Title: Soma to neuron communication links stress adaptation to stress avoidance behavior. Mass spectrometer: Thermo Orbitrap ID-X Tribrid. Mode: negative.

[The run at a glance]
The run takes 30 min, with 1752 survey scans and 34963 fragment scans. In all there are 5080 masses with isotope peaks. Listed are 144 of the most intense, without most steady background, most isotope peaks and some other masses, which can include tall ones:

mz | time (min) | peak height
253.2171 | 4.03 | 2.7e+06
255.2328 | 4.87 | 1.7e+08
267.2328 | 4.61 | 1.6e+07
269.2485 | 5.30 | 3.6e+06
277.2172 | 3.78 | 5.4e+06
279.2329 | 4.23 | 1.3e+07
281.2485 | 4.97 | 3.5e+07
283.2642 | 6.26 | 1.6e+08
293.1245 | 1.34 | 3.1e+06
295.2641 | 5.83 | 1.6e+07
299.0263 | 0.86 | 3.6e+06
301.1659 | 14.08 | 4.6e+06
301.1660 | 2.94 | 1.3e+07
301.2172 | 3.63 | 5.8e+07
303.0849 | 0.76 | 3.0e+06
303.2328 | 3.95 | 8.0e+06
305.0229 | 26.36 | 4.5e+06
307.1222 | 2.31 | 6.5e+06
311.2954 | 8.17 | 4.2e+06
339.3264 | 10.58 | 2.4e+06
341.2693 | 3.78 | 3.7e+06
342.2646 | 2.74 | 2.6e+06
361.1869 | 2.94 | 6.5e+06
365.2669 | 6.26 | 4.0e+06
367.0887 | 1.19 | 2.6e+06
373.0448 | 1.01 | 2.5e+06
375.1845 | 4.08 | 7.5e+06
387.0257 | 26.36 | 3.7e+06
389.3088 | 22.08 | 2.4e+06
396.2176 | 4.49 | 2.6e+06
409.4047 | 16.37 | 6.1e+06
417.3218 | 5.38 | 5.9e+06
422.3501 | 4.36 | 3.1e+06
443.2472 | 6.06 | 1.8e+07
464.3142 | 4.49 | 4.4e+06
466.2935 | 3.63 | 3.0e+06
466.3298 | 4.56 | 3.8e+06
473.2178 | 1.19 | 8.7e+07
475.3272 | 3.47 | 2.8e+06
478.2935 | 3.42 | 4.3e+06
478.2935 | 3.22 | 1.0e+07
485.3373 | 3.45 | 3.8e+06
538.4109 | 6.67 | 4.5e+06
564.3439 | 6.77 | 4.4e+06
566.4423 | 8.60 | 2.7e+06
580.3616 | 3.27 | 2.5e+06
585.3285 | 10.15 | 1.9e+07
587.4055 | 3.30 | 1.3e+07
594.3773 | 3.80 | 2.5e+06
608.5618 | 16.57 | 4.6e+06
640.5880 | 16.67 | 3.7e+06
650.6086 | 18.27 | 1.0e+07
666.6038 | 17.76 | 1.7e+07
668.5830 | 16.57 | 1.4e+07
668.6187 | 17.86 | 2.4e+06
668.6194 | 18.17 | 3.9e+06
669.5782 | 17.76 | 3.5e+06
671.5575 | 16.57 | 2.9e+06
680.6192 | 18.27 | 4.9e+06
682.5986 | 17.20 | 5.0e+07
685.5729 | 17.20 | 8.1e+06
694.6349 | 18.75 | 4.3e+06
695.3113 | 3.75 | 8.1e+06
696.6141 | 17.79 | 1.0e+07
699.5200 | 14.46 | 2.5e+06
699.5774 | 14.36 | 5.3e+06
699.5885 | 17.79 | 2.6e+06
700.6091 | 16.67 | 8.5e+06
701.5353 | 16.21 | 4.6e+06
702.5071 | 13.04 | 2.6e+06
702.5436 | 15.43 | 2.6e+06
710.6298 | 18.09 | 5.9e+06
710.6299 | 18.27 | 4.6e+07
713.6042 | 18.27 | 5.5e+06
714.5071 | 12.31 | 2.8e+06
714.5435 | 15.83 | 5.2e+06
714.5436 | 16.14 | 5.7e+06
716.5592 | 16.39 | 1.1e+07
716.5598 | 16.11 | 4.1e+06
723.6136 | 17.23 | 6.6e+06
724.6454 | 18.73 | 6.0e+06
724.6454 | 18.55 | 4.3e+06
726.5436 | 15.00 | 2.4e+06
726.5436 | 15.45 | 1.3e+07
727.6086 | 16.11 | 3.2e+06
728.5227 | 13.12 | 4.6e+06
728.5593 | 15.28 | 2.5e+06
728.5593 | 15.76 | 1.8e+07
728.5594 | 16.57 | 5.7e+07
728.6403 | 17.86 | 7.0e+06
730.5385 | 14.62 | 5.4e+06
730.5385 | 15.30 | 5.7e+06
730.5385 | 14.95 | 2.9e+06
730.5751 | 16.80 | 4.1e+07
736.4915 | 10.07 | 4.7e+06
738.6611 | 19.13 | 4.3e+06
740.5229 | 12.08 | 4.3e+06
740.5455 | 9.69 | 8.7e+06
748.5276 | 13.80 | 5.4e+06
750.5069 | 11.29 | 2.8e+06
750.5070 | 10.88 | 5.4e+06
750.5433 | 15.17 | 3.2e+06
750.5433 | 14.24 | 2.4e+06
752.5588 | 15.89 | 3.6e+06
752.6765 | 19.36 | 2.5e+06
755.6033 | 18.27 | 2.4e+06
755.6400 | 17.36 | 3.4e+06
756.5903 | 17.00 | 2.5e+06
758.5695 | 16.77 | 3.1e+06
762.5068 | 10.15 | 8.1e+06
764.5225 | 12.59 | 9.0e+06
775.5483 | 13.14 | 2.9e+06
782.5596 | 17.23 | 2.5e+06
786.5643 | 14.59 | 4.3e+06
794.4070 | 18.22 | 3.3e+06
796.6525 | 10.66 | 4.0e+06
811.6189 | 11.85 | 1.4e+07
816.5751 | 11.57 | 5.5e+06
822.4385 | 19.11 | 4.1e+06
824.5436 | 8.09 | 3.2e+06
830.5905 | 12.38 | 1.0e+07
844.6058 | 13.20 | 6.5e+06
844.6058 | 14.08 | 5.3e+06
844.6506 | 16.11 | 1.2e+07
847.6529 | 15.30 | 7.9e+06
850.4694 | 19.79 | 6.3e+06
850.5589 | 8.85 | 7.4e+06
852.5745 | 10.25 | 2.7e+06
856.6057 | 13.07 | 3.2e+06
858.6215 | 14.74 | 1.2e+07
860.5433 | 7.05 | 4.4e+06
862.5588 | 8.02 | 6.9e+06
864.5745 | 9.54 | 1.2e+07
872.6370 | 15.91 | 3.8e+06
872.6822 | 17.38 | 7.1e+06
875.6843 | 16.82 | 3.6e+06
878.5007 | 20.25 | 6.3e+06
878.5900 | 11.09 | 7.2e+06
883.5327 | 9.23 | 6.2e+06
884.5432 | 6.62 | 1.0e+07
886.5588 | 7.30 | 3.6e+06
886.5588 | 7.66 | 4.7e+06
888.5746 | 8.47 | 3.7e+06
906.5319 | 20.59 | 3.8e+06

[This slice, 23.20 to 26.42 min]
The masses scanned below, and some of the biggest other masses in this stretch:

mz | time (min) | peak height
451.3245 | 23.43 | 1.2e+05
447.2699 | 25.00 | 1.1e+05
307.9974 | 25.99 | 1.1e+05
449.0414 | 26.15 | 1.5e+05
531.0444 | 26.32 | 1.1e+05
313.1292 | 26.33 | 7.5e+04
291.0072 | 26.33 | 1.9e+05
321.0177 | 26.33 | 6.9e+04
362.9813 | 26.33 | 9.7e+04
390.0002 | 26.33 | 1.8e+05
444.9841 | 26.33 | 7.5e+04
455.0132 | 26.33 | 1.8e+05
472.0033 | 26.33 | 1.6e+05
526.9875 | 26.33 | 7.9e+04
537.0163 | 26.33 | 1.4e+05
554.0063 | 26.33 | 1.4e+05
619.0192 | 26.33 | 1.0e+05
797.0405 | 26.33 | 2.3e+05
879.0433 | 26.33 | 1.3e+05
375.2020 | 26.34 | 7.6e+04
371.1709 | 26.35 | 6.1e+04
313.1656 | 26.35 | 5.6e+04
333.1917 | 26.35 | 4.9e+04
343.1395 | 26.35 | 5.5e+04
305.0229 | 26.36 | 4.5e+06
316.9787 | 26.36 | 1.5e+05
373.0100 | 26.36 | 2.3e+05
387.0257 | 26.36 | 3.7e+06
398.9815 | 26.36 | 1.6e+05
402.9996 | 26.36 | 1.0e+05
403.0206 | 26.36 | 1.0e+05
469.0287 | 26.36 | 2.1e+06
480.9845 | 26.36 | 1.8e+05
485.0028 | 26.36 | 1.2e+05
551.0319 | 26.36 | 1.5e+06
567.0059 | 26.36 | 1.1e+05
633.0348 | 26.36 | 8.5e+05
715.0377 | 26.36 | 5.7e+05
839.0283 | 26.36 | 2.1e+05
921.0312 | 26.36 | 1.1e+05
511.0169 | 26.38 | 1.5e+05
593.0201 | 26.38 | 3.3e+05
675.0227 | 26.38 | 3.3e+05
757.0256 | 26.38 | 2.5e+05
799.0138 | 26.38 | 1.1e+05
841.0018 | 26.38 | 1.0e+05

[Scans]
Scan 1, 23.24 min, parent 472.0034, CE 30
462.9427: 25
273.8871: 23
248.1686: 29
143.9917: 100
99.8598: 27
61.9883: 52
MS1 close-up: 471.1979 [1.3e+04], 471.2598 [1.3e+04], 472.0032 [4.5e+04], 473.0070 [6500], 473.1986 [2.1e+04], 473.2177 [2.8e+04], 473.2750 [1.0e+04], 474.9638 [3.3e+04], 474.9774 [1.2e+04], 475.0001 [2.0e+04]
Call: Candidate ion formulas, none certain: C13H14NO16S- 0.32.

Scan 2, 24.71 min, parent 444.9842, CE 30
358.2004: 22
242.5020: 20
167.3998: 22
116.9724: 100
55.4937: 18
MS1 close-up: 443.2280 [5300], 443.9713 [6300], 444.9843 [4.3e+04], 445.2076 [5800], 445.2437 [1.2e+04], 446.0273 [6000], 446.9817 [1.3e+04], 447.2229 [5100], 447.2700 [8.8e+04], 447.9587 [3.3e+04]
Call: Reads as inorganic or metal-containing ion. This scan alone may not settle the call. (p = 0.78)

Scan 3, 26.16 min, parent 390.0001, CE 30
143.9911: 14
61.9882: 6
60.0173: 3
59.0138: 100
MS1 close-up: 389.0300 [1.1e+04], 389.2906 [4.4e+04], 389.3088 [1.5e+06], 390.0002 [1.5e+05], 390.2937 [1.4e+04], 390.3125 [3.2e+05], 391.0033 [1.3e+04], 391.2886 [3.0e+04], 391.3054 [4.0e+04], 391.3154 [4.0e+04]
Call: Probably not a sample metabolite as such: salt cluster ion, C8H12NO11Na4-. (p = 0.97) The spectrum may be mixed.

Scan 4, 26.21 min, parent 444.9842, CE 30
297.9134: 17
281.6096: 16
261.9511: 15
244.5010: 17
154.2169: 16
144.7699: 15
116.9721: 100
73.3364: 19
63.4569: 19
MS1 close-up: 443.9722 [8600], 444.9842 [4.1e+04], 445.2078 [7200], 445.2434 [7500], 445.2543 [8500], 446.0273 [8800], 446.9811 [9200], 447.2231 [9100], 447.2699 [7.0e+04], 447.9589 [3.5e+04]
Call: Reads as inorganic or metal-containing ion. This scan alone may not settle the call. (p = 0.78)

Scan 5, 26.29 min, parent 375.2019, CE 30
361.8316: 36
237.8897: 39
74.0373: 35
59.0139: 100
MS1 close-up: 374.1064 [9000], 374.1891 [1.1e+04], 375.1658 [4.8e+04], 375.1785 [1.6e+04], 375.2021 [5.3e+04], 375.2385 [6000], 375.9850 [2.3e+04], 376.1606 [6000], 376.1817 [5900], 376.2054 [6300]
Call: Ion formula probably C18H31O8-. (p = 0.87) The spectrum may be mixed.

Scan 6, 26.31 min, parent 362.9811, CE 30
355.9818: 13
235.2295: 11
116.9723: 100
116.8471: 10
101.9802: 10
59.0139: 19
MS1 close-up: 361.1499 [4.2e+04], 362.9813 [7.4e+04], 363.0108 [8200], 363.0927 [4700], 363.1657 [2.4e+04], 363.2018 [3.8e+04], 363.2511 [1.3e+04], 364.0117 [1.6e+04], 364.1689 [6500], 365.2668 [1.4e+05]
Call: Reads as inorganic or metal-containing ion. (p = 0.65) The spectrum may be mixed.

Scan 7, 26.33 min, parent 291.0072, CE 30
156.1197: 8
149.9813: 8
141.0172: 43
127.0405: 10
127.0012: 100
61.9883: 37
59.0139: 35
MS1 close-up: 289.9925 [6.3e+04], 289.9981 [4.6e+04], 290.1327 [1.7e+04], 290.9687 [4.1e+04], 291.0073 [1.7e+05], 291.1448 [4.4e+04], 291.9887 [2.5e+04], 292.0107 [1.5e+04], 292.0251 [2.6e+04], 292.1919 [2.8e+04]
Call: No annotation.

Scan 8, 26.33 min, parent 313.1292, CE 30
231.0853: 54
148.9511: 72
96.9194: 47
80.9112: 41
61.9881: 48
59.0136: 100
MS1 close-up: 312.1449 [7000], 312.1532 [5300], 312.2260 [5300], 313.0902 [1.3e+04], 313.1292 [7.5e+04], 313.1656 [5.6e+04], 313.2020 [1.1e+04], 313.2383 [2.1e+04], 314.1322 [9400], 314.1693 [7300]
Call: Ion formula probably C15H21O7-. This scan alone may not settle the call. Much of the strong signal is not assigned to this ion. The spectrum may be mixed.

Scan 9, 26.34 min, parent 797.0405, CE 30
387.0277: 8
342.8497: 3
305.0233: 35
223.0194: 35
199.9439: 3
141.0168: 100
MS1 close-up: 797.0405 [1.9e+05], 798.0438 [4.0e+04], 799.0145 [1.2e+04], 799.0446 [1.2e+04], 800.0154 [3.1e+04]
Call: Probably not a sample metabolite as such: salt cluster ion, C20H30O20Na9-. (p = 0.82)

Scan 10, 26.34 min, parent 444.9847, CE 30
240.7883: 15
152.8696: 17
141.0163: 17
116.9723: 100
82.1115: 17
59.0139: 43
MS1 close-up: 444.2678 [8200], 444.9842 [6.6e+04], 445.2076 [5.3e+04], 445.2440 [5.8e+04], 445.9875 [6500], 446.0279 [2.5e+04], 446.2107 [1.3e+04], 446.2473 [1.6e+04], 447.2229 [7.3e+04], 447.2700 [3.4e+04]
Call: Reads as inorganic or metal-containing ion. This scan alone may not settle the call. (p = 0.78) The spectrum may be mixed.

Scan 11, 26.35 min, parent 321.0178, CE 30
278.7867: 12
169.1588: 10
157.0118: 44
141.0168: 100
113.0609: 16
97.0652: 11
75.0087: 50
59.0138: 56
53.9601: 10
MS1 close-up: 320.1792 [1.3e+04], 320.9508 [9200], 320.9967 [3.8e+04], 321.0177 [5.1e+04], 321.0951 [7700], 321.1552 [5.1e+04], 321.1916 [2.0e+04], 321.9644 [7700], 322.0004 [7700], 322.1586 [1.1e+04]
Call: No confident match or formula. The spectrum may be mixed.

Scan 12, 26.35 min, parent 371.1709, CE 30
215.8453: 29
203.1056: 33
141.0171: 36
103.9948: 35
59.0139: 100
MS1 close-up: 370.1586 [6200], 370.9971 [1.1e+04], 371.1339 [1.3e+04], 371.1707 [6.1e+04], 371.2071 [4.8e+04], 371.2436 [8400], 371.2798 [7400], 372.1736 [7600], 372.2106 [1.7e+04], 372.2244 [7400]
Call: Ion formula probably C18H27O8-. This scan alone may not settle the call. Much of the strong signal is not assigned to this ion. The spectrum may be mixed.

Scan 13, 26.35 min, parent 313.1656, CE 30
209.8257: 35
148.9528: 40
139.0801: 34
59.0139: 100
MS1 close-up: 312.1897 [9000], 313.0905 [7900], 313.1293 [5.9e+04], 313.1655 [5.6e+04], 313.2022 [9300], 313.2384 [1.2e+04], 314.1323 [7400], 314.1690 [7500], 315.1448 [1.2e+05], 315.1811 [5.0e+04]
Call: Ion formula probably C16H25O6-. This scan alone may not settle the call. The spectrum may be mixed.

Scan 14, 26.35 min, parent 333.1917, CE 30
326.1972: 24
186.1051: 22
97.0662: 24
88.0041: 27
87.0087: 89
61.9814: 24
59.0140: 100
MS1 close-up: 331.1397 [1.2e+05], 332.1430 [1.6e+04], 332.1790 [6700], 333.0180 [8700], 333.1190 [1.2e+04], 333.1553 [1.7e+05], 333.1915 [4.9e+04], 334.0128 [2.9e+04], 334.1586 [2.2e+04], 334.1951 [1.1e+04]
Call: Ion formula probably C16H29O7-. This scan alone may not settle the call. (p = 0.78) The spectrum may be mixed.

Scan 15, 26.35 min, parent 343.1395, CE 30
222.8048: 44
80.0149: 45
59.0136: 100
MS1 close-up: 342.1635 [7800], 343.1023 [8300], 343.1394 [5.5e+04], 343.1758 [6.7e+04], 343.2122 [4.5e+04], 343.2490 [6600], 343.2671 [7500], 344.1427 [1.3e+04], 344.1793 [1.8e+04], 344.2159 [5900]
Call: Ion formula probably C16H23O8-. (p = 0.64) The spectrum may be mixed.

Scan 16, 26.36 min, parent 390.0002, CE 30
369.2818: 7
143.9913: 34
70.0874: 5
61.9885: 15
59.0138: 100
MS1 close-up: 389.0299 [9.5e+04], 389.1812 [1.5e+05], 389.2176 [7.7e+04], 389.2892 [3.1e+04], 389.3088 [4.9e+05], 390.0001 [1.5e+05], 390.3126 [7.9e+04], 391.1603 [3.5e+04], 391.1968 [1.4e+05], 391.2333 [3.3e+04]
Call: Probably not a sample metabolite as such: salt cluster ion, C8H12NO11Na4-. (p = 0.97) The spectrum may be mixed.

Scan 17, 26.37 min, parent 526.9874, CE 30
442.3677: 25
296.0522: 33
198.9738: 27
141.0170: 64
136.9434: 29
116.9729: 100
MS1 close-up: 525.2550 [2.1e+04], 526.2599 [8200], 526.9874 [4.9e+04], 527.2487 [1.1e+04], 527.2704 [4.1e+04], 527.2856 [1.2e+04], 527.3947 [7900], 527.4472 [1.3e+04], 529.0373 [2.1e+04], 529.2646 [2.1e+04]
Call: Reads as inorganic or metal-containing ion. (p = 0.80) The spectrum may be mixed.

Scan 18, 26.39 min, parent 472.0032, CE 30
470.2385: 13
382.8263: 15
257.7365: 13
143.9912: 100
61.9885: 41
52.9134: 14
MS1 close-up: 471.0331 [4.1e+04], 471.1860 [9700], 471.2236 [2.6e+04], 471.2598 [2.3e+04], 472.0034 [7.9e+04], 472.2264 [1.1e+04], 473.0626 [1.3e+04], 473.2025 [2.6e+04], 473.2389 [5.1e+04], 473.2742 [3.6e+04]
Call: Candidate ion formulas, none certain: C13H14NO16S- 0.32.

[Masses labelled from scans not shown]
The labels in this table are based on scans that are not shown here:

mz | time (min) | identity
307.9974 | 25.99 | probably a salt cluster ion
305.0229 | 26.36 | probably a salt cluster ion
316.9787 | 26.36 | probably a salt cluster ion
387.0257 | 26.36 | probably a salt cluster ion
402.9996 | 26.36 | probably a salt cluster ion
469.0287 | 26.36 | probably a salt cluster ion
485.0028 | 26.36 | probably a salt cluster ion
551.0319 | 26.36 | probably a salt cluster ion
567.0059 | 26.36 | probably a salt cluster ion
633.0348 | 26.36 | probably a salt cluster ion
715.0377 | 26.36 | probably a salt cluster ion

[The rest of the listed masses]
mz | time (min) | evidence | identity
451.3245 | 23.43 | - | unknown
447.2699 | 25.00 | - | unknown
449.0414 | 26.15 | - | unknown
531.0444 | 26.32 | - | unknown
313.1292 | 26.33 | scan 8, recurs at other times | tentatively C15H21O7- (the spectrum may be mixed) (perhaps background, or a peak's tail)
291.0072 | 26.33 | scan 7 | unknown
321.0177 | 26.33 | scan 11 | unknown
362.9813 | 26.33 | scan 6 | probably an inorganic or metal-containing ion
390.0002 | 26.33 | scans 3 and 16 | probably a salt cluster ion
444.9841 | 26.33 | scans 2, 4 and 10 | probably an inorganic or metal-containing ion
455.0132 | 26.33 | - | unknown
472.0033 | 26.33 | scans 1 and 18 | unknown
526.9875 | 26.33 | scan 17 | probably an inorganic or metal-containing ion
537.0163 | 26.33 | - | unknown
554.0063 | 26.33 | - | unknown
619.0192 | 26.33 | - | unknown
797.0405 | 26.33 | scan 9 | probably a salt cluster ion
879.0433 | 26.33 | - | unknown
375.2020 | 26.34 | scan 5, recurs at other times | tentatively C18H31O8- (the spectrum may be mixed) (perhaps background, or a peak's tail)
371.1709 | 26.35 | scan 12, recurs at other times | tentatively C18H27O8- (the spectrum may be mixed) (perhaps background, or a peak's tail)
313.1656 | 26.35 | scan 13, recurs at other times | tentatively C16H25O6- (the spectrum may be mixed) (perhaps background, or a peak's tail)
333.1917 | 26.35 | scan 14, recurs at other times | tentatively C16H29O7- (the spectrum may be mixed) (perhaps background, or a peak's tail)
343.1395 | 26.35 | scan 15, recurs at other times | tentatively C16H23O8- (the spectrum may be mixed) (perhaps background, or a peak's tail)
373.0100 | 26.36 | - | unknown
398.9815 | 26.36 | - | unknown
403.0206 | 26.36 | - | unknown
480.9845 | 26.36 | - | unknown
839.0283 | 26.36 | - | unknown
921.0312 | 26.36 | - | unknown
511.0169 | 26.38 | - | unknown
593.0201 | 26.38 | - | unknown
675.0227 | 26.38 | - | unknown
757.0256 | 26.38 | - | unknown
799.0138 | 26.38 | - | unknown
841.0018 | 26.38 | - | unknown